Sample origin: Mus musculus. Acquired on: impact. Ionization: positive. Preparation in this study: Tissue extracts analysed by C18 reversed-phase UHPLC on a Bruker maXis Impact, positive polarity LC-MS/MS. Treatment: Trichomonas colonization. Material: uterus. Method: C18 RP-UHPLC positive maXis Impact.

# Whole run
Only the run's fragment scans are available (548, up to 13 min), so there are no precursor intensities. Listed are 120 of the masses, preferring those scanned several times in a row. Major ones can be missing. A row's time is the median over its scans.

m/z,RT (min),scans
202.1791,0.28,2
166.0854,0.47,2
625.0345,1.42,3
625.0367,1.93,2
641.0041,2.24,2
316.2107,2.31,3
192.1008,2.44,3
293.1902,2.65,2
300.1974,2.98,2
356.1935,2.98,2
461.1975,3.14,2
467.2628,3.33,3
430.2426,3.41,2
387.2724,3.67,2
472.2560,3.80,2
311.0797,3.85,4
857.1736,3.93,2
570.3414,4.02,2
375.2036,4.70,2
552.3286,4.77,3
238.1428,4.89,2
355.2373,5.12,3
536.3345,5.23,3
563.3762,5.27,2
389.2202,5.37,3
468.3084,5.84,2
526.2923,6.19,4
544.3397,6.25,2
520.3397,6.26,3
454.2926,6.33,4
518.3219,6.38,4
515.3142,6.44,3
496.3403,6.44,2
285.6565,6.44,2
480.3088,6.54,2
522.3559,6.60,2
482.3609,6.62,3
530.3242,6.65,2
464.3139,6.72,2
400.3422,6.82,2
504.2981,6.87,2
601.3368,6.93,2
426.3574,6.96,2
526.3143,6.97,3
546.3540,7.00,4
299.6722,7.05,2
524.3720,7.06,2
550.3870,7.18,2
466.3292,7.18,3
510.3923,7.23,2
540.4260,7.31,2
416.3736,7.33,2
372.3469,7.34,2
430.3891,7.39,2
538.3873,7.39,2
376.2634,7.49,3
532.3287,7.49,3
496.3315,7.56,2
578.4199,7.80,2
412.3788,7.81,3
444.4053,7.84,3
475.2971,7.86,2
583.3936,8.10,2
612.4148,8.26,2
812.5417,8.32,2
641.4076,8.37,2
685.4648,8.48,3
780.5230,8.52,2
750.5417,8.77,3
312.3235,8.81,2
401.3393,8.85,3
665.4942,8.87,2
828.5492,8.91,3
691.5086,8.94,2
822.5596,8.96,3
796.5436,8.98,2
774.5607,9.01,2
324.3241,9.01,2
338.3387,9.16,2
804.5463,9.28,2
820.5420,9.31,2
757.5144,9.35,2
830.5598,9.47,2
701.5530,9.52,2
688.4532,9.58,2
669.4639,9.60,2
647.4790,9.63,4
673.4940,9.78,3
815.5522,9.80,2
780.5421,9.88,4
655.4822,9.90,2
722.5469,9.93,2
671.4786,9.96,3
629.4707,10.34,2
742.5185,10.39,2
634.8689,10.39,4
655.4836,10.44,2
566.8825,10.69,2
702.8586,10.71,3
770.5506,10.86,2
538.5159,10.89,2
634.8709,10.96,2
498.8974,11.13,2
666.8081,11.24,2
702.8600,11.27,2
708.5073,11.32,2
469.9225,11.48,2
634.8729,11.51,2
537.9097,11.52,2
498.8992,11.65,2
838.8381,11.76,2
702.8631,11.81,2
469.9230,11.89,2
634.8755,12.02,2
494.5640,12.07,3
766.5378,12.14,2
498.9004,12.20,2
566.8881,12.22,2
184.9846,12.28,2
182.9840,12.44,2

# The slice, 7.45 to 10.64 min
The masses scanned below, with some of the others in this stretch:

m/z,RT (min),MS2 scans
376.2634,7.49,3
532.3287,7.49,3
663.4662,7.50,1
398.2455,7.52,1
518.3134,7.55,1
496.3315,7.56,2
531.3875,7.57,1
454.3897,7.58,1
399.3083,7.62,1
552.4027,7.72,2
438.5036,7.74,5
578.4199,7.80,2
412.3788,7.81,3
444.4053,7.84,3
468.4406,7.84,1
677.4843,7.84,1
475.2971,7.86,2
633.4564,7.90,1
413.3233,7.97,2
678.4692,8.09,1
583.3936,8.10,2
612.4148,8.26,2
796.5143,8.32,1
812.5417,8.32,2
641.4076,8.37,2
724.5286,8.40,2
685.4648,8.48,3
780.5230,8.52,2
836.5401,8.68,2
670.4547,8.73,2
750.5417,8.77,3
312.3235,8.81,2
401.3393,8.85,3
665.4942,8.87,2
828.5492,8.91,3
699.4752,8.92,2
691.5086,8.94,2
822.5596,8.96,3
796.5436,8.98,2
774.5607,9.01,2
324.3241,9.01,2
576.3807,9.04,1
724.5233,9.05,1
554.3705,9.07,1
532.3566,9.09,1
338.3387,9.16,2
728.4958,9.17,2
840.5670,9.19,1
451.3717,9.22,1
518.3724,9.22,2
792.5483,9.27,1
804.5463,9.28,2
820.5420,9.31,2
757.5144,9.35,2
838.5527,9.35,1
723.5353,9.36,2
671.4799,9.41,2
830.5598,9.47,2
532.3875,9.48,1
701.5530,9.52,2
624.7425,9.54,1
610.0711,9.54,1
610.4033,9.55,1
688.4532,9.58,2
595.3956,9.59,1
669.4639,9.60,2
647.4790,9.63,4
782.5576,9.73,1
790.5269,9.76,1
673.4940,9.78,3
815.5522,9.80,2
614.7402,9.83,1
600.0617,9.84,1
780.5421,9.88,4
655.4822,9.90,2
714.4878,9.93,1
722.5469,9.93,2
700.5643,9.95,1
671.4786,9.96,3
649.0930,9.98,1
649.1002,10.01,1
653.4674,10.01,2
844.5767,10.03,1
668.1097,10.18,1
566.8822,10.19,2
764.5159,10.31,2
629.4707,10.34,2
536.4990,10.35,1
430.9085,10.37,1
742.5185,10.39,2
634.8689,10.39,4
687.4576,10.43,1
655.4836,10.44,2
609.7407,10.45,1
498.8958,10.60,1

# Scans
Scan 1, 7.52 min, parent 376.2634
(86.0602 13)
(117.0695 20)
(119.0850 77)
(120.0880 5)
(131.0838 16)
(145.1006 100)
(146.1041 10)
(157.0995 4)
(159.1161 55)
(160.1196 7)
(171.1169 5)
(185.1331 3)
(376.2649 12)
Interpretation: Ion C26H34NO+, likely [M+H]+ of C26H33NO; structure open. Estimated probability 0.88.
Fragment ions:
376.2649 C26H34NO+ (precursor)
171.1169 C13H15+
159.1161 C12H15+
145.1006 C11H13+
119.0850 C9H11+
117.0695 C9H9+
86.0602 C4H8NO+

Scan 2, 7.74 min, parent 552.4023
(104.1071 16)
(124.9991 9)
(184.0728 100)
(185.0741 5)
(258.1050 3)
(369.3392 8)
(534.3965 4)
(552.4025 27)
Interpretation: Ion C28H59NO7P+, likely [M+H]+ of C28H58NO7P; structure open. Estimated probability 0.96. Class: Glycerophospholipids.
Fragment ions:
552.4025 C28H59NO7P+ (precursor)
124.9991 C2H6O4P+
104.1071 C5H14NO+

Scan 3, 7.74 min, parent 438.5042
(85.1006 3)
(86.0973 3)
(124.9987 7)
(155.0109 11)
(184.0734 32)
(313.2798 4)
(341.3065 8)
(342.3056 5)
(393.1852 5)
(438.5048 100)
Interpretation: Low-mass fragments fit 86.0973 C5H12N+, 85.1006 C6H13+.

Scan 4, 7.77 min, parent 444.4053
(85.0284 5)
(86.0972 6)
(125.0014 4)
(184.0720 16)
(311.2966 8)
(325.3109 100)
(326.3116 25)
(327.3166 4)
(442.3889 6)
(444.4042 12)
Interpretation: Best ion formula, uncertain: C26H54NO4+. Estimated probability 0.52.
Fragment ions:
444.4042 C26H54NO4+ (precursor)
325.3109 C21H41O2+
86.0972 C5H12N+
85.0284 C4H5O2+

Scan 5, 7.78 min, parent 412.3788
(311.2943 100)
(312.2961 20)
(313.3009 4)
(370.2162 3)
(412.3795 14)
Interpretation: Best ion formula, uncertain: C25H50NO3+. Estimated probability 0.74.
Ranked candidates for C25H50NO3 [M]+:
2-(4-methylmorpholin-4-ium-4-yl)ethyl octadecanoate, CCCCCCCCCCCCCCCCCC(=O)OCC[N+]1(C)CCOCC1 24%
not listed 76%
Fragment ions:
412.3795 C25H50NO3+ (precursor)
311.2943 C20H39O2+

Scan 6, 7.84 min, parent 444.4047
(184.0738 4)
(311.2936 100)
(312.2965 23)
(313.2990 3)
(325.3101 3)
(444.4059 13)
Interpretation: Best ion formula, uncertain: C26H54NO4+. Estimated probability 0.68.
Ranked candidates for C26H54NO4 [M]+:
CCCCCCCCCCCCCCCCCC(=O)OCC[N+](C)(C)CCOCCO (in silico) 11%
not listed 89%
Fragment ions:
444.4059 C26H54NO4+ (precursor)
311.2936 C20H39O2+

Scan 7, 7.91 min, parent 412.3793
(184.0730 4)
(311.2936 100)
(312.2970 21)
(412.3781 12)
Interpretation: Best ion formula, uncertain: C25H50NO3+. Estimated probability 0.74.
Ranked candidates for C25H50NO3 [M]+:
2-(4-methylmorpholin-4-ium-4-yl)ethyl octadecanoate, CCCCCCCCCCCCCCCCCC(=O)OCC[N+]1(C)CCOCC1 24%
not listed 76%
Fragment ions:
412.3781 C25H50NO3+ (precursor)
311.2936 C20H39O2+

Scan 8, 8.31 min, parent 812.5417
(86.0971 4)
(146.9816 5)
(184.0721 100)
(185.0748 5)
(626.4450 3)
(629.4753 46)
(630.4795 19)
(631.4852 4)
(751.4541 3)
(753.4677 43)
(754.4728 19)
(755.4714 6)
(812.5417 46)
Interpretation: Best ion formula, uncertain: C42H80NNaO10P+. Estimated probability 0.62. Class: Glycerophospholipids.
Fragment ions:
812.5417 C42H80NNaO10P+ (precursor)
753.4677 C39H71NaO10P+
146.9816 C2H5NaO4P+
86.0971 C5H12N+

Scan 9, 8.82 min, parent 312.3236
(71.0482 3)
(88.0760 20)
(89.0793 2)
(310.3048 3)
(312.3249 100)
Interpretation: Ion formula C20H42NO+; adduct and structure open. A better scan would help confirm this. Estimated probability 0.90.
Fragment ions:
312.3249 C20H42NO+ (precursor)
88.0760 C4H10NO+
71.0482 C4H7O+

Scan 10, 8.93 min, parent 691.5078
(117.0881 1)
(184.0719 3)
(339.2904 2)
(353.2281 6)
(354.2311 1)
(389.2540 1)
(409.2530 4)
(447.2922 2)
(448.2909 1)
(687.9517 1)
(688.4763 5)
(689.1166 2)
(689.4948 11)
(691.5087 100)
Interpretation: Best ion formula, uncertain: C39H72NaO8+. A better scan would help confirm this.

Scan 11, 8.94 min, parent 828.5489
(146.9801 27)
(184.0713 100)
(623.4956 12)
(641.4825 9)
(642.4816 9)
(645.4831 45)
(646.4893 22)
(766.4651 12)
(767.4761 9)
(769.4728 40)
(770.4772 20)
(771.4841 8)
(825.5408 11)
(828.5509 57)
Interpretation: Best ion formula, uncertain: C46H80NNaO8P+. Estimated probability 0.89. Class: Glycerophospholipids.
Fragment ions:
828.5509 C46H80NNaO8P+ (precursor)
770.4772 C42H70NNaO8P+
769.4728 C43H71NaO8P+

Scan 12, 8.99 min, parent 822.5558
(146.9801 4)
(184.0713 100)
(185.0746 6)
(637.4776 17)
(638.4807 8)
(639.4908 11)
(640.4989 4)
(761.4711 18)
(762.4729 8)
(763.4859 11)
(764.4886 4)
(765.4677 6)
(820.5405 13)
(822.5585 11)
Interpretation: Best ion formula, uncertain: C46H81NO9P+. Estimated probability 0.55.
Fragment ions:
822.5585 C46H81NO9P+ (precursor)
763.4859 C43H72O9P+

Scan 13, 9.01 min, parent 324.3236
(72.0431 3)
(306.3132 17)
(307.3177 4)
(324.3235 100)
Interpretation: Best ion formula, uncertain: C21H42NO+. A better scan would help confirm this. Estimated probability 0.78.
Fragment ions:
324.3235 C21H42NO+ (precursor)
306.3132 C21H40N+
72.0431 C3H6NO+

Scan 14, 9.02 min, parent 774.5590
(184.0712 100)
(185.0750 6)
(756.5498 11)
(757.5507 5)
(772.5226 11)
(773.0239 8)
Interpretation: Best ion formula, uncertain: C42H81NO9P+. A better scan would help confirm this. Estimated probability 0.68.
Fragment ions:
756.5498 C42H79NO8P+

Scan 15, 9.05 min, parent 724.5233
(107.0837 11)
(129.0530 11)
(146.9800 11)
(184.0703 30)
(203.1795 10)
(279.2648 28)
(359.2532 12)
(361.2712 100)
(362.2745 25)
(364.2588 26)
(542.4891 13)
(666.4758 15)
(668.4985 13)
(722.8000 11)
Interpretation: Ion formula C41H75NO7P+; adduct and structure open. A better scan would help confirm this.

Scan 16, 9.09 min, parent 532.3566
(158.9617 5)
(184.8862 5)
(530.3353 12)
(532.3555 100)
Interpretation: Best ion formula, uncertain: C29H51NNaO6+. A better scan would help confirm this.

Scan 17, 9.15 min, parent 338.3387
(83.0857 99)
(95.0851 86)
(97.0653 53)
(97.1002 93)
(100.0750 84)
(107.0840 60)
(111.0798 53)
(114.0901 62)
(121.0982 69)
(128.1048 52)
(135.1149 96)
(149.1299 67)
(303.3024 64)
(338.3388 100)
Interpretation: Ion C22H44NO+, likely [M+H]+ of C22H43NO; structure open. Estimated probability 0.96. Class: Fatty Acyls.
Fragment ions:
338.3388 C22H44NO+ (precursor)
303.3024 C22H39+
114.0901 C6H12NO+
111.0798 C7H11O+
100.0750 C5H10NO+
97.1002 C7H13+
97.0653 C6H9O+
95.0851 C7H11+
83.0857 C6H11+

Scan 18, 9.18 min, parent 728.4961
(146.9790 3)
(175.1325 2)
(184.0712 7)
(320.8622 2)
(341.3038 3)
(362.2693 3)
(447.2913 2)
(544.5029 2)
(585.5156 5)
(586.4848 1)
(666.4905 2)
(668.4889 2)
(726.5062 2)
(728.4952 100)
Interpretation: Not annotated.

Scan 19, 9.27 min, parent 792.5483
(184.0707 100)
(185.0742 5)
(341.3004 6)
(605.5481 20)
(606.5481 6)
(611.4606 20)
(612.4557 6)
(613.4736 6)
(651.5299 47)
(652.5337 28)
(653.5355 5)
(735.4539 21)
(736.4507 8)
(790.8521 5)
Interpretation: Ion formula C45H79NO8P+; adduct and structure open.

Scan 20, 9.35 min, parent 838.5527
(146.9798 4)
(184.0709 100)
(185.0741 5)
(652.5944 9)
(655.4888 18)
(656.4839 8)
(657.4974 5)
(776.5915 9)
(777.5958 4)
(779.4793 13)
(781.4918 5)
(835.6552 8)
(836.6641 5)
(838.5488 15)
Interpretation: Best ion formula, uncertain: C46H81NO10P+. A better scan would help confirm this.

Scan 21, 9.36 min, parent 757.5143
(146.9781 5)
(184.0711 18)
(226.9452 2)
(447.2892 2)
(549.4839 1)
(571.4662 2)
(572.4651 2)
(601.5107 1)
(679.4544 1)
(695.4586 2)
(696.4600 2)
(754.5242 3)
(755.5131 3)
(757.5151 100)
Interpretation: Best ion formula, uncertain: C40H74N2O9P+. A better scan would help confirm this.

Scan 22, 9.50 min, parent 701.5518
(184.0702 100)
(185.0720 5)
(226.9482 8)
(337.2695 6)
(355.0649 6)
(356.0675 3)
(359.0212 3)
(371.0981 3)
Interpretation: Ion formula C39H78N2O6P+; adduct and structure open.

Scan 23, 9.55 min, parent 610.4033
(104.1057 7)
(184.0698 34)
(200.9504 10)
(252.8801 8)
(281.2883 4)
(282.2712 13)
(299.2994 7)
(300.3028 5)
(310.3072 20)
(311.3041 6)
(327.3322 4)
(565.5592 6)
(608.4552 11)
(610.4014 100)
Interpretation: Best ion formula, uncertain: C35H58NNaO4P+. A better scan would help confirm this.

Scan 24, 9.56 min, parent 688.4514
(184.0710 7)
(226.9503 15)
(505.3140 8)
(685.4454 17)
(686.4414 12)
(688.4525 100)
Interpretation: Best ion formula, uncertain: C36H67NO9P+. A better scan would help confirm this.

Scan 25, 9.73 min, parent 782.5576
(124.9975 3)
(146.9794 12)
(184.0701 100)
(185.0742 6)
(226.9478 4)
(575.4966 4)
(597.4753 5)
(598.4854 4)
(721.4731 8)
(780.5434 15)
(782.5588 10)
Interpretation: Best ion formula, uncertain: C42H80NNaO8P+. What was isolated is the M+2 isotope of that ion. Estimated probability 0.75.

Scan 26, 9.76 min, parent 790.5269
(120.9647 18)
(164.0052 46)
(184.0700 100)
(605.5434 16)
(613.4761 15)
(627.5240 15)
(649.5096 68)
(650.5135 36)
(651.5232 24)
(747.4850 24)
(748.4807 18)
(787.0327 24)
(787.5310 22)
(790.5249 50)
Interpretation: Best ion formula, uncertain: C45H75NO8P+. What was isolated is the M+2 isotope of that ion.

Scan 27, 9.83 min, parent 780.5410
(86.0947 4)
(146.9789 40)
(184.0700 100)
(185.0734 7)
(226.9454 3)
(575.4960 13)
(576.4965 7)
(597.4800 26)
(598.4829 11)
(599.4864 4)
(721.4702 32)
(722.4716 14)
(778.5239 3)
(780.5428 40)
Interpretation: Best ion formula, uncertain: C44H77NO8P+. What was isolated is the M+2 isotope of that ion.

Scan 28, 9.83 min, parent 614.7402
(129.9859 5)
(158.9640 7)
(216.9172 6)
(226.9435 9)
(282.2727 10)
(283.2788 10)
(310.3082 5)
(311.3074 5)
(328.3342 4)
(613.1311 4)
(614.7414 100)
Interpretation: Likely inorganic or metal-containing ion. A better scan would help confirm this. Estimated probability 0.74.

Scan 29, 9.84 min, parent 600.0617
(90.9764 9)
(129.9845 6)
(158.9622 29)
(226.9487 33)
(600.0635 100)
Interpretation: Likely inorganic or metal-containing ion. A better scan would help confirm this. Estimated probability 0.78.

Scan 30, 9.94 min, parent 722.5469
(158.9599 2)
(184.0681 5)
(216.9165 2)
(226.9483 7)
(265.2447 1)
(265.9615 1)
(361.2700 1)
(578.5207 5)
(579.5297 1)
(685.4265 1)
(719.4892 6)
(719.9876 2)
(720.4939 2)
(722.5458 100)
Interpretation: Best ion formula, uncertain: C42H77NO6P+.

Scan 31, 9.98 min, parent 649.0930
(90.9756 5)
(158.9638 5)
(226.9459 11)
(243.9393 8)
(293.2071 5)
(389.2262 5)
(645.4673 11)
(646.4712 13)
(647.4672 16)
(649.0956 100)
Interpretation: Likely inorganic or metal-containing ion. A better scan would help confirm this. Estimated probability 0.78.

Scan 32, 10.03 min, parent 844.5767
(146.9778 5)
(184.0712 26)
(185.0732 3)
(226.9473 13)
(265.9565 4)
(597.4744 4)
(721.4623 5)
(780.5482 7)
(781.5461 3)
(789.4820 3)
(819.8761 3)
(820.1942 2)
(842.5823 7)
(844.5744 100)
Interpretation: Best ion formula, uncertain: C47H84NNaO8P+. A better scan would help confirm this. Estimated probability 0.68.
Fragment ions:
844.5744 C47H84NNaO8P+ (precursor)
781.5461 C46H79NaO6P+

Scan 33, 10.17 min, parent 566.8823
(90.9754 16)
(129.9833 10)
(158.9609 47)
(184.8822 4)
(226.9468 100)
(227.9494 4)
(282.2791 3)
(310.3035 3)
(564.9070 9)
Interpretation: Likely inorganic or metal-containing ion. Estimated probability 0.80.

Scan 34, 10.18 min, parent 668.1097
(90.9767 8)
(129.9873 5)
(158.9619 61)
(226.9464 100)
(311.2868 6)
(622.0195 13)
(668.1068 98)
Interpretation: Likely inorganic or metal-containing ion. Estimated probability 0.80.

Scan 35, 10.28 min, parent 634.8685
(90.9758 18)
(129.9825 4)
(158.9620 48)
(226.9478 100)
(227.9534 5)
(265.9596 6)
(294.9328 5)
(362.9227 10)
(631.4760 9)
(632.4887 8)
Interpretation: Likely inorganic or metal-containing ion. Estimated probability 0.80.

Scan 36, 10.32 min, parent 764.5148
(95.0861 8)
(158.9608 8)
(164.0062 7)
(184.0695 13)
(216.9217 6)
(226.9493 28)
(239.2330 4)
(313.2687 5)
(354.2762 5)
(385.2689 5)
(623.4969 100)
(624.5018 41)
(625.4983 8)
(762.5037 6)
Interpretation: Neutral losses: C2H8NO4P to 623.4969. Low-mass fragments fit 95.0861 C7H11+.

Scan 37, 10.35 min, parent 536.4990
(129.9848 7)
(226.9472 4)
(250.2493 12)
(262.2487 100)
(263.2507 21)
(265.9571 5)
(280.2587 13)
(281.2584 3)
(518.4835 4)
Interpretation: Best ion formula, uncertain: C34H66NO3+. Another ion of the same compound would help confirm this. Much of the strong signal is not assigned to this ion.

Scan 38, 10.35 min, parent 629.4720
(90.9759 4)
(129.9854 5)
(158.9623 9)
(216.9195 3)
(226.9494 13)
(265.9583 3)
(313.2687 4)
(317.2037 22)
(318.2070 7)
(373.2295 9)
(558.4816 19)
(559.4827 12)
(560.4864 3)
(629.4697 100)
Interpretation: Best ion formula, uncertain: C37H66NaO6+. A better scan would help confirm this.

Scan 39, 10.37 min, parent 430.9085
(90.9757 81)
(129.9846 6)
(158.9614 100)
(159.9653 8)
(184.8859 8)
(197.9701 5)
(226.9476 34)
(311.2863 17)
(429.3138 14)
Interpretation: Likely inorganic or metal-containing ion. Estimated probability 0.80.

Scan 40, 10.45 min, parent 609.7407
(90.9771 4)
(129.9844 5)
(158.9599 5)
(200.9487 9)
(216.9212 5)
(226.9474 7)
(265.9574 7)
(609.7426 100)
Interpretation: Likely inorganic or metal-containing ion. Estimated probability 0.80.

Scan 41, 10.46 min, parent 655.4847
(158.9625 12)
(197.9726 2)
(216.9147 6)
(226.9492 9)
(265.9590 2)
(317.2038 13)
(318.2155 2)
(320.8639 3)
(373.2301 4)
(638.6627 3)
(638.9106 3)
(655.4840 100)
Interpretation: Best ion formula, uncertain: C39H68NaO6+. A better scan would help confirm this.

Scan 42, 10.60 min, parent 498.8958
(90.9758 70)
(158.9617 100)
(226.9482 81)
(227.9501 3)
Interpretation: Likely inorganic or metal-containing ion. Estimated probability 0.80.

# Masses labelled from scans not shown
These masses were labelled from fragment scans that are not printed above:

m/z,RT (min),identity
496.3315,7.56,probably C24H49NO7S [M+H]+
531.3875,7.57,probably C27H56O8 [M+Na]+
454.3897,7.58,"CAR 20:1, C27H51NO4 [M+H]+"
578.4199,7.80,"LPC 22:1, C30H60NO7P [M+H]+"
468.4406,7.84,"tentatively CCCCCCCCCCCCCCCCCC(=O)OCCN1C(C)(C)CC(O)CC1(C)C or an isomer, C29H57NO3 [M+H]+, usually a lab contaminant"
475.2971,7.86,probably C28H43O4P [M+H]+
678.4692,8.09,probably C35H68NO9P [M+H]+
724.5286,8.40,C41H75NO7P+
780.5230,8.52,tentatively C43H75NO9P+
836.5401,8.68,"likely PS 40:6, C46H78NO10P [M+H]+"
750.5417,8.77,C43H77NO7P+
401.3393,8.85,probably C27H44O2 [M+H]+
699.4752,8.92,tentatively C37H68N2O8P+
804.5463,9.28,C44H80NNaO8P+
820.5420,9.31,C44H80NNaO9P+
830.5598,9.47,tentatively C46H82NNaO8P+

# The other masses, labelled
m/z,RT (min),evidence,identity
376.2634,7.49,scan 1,probably C26H33NO [M+H]+
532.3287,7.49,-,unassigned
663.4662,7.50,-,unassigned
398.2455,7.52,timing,probably [M+Na]+ of the molecule that gives 376.2634 (C26H33NO)
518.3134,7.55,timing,probably [M+Na]+ of the molecule that gives 496.3315 (C24H49NO7S)
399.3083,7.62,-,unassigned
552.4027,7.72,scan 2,probably C28H58NO7P [M+H]+
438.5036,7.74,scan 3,unassigned
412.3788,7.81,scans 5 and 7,tentatively C25H50NO3+
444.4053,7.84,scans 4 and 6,tentatively C26H54NO4+
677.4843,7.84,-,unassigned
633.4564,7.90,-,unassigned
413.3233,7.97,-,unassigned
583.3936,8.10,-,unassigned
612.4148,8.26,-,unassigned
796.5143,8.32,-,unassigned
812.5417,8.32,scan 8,tentatively C42H80NNaO10P+
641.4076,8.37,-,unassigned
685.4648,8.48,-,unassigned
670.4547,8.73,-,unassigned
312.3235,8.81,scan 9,probably C20H42NO+
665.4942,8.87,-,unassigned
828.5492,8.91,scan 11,tentatively C46H80NNaO8P+
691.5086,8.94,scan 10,tentatively C39H72NaO8+
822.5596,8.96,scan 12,tentatively C46H81NO9P+
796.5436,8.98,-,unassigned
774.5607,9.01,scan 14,tentatively C42H81NO9P+
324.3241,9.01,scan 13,tentatively C21H42NO+
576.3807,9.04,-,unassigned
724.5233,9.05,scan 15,probably C41H75NO7P+
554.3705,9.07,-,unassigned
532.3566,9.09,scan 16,tentatively C29H51NNaO6+
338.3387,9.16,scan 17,probably C22H43NO [M+H]+
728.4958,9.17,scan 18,unassigned
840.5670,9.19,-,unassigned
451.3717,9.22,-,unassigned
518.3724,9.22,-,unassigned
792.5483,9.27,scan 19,probably C45H79NO8P+
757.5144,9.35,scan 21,tentatively C40H74N2O9P+
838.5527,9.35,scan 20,tentatively C46H81NO10P+
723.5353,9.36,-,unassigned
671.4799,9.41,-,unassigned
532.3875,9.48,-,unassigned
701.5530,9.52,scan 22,probably C39H78N2O6P+
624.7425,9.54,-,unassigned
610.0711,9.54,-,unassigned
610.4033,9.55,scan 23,tentatively C35H58NNaO4P+
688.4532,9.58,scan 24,tentatively C36H67NO9P+
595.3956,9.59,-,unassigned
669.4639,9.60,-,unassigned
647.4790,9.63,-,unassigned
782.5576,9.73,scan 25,perhaps an isotope peak of C42H80NNaO8P+
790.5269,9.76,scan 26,perhaps an isotope peak of C45H75NO8P+
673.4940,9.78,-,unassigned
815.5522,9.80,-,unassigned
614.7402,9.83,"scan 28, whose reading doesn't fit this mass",unassigned
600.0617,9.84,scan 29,probably an inorganic or metal-containing ion
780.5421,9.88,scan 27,perhaps an isotope peak of C44H77NO8P+
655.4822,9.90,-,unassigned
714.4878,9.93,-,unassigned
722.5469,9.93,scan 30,tentatively C42H77NO6P+
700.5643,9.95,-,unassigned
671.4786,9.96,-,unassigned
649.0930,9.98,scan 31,probably an inorganic or metal-containing ion
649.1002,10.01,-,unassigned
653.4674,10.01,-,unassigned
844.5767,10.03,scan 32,tentatively C47H84NNaO8P+
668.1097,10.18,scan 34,probably an inorganic or metal-containing ion
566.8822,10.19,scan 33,probably an inorganic or metal-containing ion
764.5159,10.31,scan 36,unassigned
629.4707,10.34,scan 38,tentatively C37H66NaO6+
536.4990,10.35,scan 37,tentatively C34H66NO3+ (the spectrum may be mixed)
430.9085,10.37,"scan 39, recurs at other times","probably an inorganic or metal-containing ion (perhaps background, or a peak's tail)"
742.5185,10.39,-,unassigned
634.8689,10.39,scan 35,probably an inorganic or metal-containing ion
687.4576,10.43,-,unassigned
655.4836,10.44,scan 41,tentatively C39H68NaO6+
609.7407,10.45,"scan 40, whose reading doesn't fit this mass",unassigned
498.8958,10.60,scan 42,probably an inorganic or metal-containing ion

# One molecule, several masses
- At 7.49 min, 2 masses probably come from one molecule, C26H33NO: 376.2634 [M+H]+ and 398.2455 [M+Na]+.
- At 7.56 min, 2 masses probably come from one molecule, C24H49NO7S: 496.3315 [M+H]+ and 518.3134 [M+Na]+.